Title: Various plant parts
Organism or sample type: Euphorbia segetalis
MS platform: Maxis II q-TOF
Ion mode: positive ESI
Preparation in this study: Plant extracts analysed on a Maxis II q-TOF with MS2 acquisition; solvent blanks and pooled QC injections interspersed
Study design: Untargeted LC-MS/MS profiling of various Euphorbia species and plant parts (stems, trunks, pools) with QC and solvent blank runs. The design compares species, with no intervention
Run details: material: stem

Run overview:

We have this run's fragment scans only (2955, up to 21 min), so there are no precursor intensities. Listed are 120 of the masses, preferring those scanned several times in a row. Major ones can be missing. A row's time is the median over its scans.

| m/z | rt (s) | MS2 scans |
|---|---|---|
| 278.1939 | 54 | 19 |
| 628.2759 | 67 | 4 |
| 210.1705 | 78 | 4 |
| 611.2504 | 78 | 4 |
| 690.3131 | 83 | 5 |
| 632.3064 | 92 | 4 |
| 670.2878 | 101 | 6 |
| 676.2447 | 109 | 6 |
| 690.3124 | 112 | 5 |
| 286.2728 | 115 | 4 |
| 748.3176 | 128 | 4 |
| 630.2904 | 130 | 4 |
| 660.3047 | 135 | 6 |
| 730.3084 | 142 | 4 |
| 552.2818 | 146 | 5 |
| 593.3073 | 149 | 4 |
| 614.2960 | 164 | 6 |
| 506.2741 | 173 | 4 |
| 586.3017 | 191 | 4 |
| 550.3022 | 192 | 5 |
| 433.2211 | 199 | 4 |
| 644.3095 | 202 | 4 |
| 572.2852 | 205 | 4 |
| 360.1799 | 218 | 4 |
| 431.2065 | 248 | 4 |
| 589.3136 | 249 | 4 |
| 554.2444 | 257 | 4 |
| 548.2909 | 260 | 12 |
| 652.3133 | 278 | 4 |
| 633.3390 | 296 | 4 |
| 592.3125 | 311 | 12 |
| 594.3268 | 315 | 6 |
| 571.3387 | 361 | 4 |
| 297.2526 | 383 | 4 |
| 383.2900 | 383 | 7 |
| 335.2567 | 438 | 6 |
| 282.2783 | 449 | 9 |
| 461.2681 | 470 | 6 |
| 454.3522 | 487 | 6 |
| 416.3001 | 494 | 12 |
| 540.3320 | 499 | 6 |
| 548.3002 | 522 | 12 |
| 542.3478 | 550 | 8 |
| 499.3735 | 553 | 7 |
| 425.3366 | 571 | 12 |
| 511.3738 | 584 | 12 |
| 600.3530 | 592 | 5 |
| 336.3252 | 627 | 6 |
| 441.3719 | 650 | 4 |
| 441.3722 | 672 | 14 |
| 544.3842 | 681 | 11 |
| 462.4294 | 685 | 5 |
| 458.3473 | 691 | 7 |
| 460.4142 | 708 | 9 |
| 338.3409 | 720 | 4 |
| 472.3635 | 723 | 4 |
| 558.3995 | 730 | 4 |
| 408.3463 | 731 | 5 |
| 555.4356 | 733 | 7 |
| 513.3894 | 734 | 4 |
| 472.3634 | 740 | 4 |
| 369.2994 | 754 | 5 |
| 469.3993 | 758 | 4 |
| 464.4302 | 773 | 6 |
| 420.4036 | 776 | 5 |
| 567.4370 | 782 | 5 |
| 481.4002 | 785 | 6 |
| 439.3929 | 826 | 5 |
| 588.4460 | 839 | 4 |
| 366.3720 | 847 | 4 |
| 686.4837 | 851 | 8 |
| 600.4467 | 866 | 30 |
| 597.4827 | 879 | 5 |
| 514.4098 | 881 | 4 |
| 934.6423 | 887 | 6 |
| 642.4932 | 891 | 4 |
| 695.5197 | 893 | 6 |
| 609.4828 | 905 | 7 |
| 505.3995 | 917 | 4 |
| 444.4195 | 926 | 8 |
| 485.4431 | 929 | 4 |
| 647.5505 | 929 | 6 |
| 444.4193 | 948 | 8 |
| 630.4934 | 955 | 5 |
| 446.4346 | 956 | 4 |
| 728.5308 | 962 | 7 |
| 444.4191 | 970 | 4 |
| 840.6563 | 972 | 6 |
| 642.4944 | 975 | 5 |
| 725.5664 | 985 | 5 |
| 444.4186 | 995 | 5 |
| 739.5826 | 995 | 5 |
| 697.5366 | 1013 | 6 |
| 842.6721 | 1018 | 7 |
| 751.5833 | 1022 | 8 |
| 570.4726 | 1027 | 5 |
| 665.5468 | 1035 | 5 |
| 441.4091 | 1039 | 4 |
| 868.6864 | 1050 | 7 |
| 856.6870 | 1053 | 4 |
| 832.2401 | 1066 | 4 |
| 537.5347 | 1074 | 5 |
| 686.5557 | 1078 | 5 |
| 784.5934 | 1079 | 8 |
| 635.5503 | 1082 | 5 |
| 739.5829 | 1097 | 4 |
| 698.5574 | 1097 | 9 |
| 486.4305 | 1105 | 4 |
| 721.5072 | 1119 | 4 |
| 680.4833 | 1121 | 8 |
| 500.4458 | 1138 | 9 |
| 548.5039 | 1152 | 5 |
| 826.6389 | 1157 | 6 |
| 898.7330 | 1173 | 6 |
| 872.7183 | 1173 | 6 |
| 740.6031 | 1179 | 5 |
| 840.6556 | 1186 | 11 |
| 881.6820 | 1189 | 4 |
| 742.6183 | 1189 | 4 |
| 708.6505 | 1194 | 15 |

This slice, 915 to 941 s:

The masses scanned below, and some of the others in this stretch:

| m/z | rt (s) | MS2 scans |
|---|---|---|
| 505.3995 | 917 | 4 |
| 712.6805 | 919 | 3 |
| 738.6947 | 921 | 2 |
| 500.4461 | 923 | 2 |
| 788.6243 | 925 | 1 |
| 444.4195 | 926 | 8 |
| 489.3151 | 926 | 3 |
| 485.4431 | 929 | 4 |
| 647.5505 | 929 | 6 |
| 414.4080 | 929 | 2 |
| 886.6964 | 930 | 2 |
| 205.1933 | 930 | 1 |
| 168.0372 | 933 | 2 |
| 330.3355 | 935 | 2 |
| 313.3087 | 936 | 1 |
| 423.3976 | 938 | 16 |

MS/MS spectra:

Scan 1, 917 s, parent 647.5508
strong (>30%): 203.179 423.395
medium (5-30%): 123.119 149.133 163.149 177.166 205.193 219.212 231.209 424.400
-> Fragments with one fitting formula: 163.149 C12H19+, 149.133 C11H17+. Formula: undetermined. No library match.

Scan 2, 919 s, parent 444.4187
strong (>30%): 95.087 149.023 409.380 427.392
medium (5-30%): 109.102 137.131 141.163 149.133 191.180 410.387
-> Precursor loses NH3 to 427.392, H2O + NH3 to 409.380. Likely formula C30H50O ([M+NH4]+, ion C30H54NO+). A better scan would help confirm this.

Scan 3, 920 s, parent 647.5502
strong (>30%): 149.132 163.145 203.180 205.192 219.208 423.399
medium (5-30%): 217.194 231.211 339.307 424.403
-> Formula: undetermined. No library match.

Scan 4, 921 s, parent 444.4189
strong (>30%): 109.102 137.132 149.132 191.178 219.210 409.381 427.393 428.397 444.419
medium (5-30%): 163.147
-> Precursor loses NH3 to 427.393, H2O + NH3 to 409.381. Likely formula C30H50O ([M+NH4]+, ion C30H54NO+). A better scan would help confirm this.

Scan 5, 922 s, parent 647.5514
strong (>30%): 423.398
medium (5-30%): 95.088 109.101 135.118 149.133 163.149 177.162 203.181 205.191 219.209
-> Fragments with one fitting formula: 163.149 C12H19+, 149.133 C11H17+, 135.118 C10H15+. Formula: undetermined. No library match.

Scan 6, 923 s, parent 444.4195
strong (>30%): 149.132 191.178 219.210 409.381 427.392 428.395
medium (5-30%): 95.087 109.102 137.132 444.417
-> Precursor loses NH3 to 427.392, H2O + NH3 to 409.381. Composition C30H54NO+; not identified further. A better scan would help confirm this.

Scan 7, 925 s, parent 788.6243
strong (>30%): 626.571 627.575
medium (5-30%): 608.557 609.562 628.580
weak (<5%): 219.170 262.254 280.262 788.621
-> Precursor loses C6H10O5 to 626.571, C6H12O6 to 608.557. Formula: undetermined. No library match.

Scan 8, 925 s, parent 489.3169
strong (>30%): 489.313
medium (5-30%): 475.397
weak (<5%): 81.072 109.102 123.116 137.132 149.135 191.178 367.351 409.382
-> Fragments with one fitting formula: 109.102 C8H13+. Formula: undetermined. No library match.

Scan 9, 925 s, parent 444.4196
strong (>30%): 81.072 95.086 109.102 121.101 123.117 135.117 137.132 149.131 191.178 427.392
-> Composition C30H54NO+; not identified further. Class: Prenol lipids.
Candidates, with the chance of each:
2,3-Oxidosqualene, CC(C)=CCCC(C)=CCCC(C)=CCCC=C(C)CCC=C(C)CCC1OC1(C)C as [M+NH4]+ 0.26
CC(C)=CCCC(C)(O)C1CCC2(C)C1CCC1C3(C)CCC(N)C(C)(C)C3CCC12C as [M+H]+ 0.04
something else 0.70

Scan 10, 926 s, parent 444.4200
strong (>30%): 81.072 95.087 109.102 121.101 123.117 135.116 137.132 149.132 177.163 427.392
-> Composition C30H54NO+; not identified further. Class: Prenol lipids.
Candidates, with the chance of each:
2,3-Oxidosqualene, CC(C)=CCCC(C)=CCCC(C)=CCCC=C(C)CCC=C(C)CCC1OC1(C)C as [M+NH4]+ 0.26
CC(C)=CCCC(C)(O)C1CCC2(C)C1CCC1C3(C)CCC(N)C(C)(C)C3CCC12C as [M+H]+ 0.04
something else 0.70

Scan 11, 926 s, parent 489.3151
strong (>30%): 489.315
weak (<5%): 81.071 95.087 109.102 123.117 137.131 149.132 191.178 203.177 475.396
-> Fragments with one fitting formula: 109.102 C8H13+, 95.087 C7H11+, 81.071 C6H9+. Tentative formulas, best first: C28H45N2O3S+, score 0.15. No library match.

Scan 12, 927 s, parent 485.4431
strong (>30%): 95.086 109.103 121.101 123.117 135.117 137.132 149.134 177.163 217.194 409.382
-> Best ion formula, uncertain: C32H57N2O+.

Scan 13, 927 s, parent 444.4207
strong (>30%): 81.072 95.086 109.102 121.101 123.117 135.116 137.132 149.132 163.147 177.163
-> Composition C30H54NO+; not identified further. Class: Prenol lipids.
Candidates, with the chance of each:
2,3-Oxidosqualene, CC(C)=CCCC(C)=CCCC(C)=CCCC=C(C)CCC=C(C)CCC1OC1(C)C as [M+NH4]+ 0.26
CC(C)=CCCC(C)(O)C1CCC2(C)C1CCC1C3(C)CCC(N)C(C)(C)C3CCC12C as [M+H]+ 0.04
something else 0.70

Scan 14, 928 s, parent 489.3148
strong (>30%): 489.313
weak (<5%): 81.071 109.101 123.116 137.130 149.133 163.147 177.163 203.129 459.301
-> Precursor loses CH2O to 459.301. Fragments with one fitting formula: 149.133 C11H17+, 81.071 C6H9+. Formula: undetermined. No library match.

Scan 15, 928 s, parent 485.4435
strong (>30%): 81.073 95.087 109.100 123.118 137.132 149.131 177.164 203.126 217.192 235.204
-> Best ion formula, uncertain: C32H57N2O+. Another ion of the same compound would help confirm this.

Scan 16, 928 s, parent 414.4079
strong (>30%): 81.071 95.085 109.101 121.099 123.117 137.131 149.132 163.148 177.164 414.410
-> Composition C29H52N+; not identified further.

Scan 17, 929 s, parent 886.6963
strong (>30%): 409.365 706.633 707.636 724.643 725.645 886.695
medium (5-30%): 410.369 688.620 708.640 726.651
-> Precursor loses C6H10O5 to 724.643, C6H12O6 to 706.633. A weak lead: HexCer 44:2;O5, C50H95NO11, [M+H]+. A better scan would help confirm this.

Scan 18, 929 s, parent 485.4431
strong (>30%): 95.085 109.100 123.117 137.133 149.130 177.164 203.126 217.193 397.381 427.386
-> Fragments with one fitting formula: 137.133 C10H17+. Formula: undetermined. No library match.

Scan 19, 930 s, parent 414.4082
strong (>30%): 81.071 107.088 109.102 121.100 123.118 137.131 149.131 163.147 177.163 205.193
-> Composition C29H52N+; not identified further. A better scan would help confirm this.

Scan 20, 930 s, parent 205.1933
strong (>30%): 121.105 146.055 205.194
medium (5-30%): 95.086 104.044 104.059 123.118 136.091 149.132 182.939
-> Precursor loses C4H8 to 149.132. Formula: undetermined. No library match.

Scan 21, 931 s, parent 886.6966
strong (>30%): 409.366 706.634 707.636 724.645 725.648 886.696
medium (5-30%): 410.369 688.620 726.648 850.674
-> Precursor loses C6H10O5 to 724.645, C6H12O6 to 706.634. A weak lead: HexCer 44:2;O5, C50H95NO11, [M+H]+. A better scan would help confirm this.

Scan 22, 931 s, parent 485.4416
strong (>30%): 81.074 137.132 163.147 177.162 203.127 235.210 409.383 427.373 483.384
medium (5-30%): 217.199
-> Best ion formula, uncertain: C32H57N2O+. Another ion of the same compound would help confirm this.

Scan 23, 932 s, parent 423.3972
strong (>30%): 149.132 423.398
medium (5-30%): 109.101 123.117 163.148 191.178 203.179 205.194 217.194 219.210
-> Best ion formula, uncertain: C31H51+.

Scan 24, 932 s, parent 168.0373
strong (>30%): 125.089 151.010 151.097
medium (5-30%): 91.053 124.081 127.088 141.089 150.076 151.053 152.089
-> Precursor loses NH3 to 151.010. Formula: undetermined. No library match.

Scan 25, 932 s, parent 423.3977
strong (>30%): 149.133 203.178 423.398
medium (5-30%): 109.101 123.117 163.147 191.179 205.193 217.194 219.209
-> Best ion formula, uncertain: C31H51+.

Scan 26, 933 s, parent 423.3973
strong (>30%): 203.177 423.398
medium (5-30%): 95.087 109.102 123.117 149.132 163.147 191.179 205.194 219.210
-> Best ion formula, uncertain: C31H51+.

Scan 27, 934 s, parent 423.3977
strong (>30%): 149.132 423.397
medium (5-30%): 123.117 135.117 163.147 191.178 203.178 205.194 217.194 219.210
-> Best ion formula, uncertain: C31H51+.

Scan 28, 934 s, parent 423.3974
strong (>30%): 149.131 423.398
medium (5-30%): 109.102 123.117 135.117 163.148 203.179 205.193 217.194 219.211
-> Best ion formula, uncertain: C31H51+.

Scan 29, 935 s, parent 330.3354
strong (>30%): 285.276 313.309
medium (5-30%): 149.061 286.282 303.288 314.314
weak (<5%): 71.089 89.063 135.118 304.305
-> Precursor loses NH3 to 313.309, C2H7N to 285.276. A weak lead: FA 18:0 ethyl ester, C20H40O2, [M+NH4]+.

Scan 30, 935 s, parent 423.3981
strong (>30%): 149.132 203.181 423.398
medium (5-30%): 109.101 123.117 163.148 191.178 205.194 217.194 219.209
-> Best ion formula, uncertain: C31H51+.

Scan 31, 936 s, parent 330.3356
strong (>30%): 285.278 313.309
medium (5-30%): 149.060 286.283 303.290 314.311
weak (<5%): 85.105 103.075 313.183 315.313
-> Precursor loses NH3 to 313.309, C2H7N to 285.278. A weak lead: FA 18:0 ethyl ester, C20H40O2, [M+NH4]+.

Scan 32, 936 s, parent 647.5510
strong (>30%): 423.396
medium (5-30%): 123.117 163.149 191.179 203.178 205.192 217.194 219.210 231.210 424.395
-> Fragments with one fitting formula: 163.149 C12H19+. Formula: undetermined. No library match.

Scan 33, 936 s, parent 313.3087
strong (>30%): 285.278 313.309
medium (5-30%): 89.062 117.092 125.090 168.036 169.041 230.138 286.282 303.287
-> Elutes with scan 29, and together they fit one molecule, C20H40O2, as [M+NH4]+ there and [M+H]+ here. That would make the ion C20H41O2+.
Candidates for C20H40O2 [M+H]+, with the chance of each:
ethyl stearate, CCCCCCCCCCCCCCCCCC(=O)OCC 0.46
eicosanoate, CCCCCCCCCCCCCCCCCCCC(=O)O 0.07
something else 0.47

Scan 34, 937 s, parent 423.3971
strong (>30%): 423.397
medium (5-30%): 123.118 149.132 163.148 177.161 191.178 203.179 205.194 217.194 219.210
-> Best ion formula, uncertain: C31H51+.

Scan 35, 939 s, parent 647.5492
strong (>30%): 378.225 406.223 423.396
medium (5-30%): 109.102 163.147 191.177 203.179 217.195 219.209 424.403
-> Fragments with one fitting formula: 109.102 C8H13+. Formula: undetermined. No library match.

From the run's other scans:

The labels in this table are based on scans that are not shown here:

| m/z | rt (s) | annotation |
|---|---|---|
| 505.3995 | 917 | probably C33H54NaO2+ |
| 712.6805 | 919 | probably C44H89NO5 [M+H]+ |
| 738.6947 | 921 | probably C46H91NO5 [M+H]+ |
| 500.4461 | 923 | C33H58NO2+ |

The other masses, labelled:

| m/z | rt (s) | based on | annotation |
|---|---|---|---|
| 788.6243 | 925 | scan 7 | no label |
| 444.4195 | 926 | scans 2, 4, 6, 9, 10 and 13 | probably C30H50O [M+NH4]+ |
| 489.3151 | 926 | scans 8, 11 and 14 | no label |
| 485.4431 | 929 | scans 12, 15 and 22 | tentatively C32H57N2O+ |
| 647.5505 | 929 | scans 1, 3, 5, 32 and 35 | no label |
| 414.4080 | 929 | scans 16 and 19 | C29H52N+ |
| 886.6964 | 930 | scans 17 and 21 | tentatively HexCer 44:2;O5, C50H95NO11 [M+H]+ |
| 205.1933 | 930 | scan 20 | no label |
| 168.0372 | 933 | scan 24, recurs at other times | no label (perhaps background, or a peak's tail) |
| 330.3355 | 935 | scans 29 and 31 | tentatively FA 18:0 ethyl ester, C20H40O2 [M+NH4]+ |
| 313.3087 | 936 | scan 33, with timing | probably [M+H]+ of the molecule that gives 330.3355 (tentatively FA 18:0 ethyl ester) |
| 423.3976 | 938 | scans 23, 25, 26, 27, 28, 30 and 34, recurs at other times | tentatively C31H51+ (perhaps background, or a peak's tail) |

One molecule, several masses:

- At 935 s, 2 masses probably come from one molecule, tentatively FA 18:0 ethyl ester (C20H40O2): 330.3355 [M+NH4]+ and 313.3087 [M+H]+.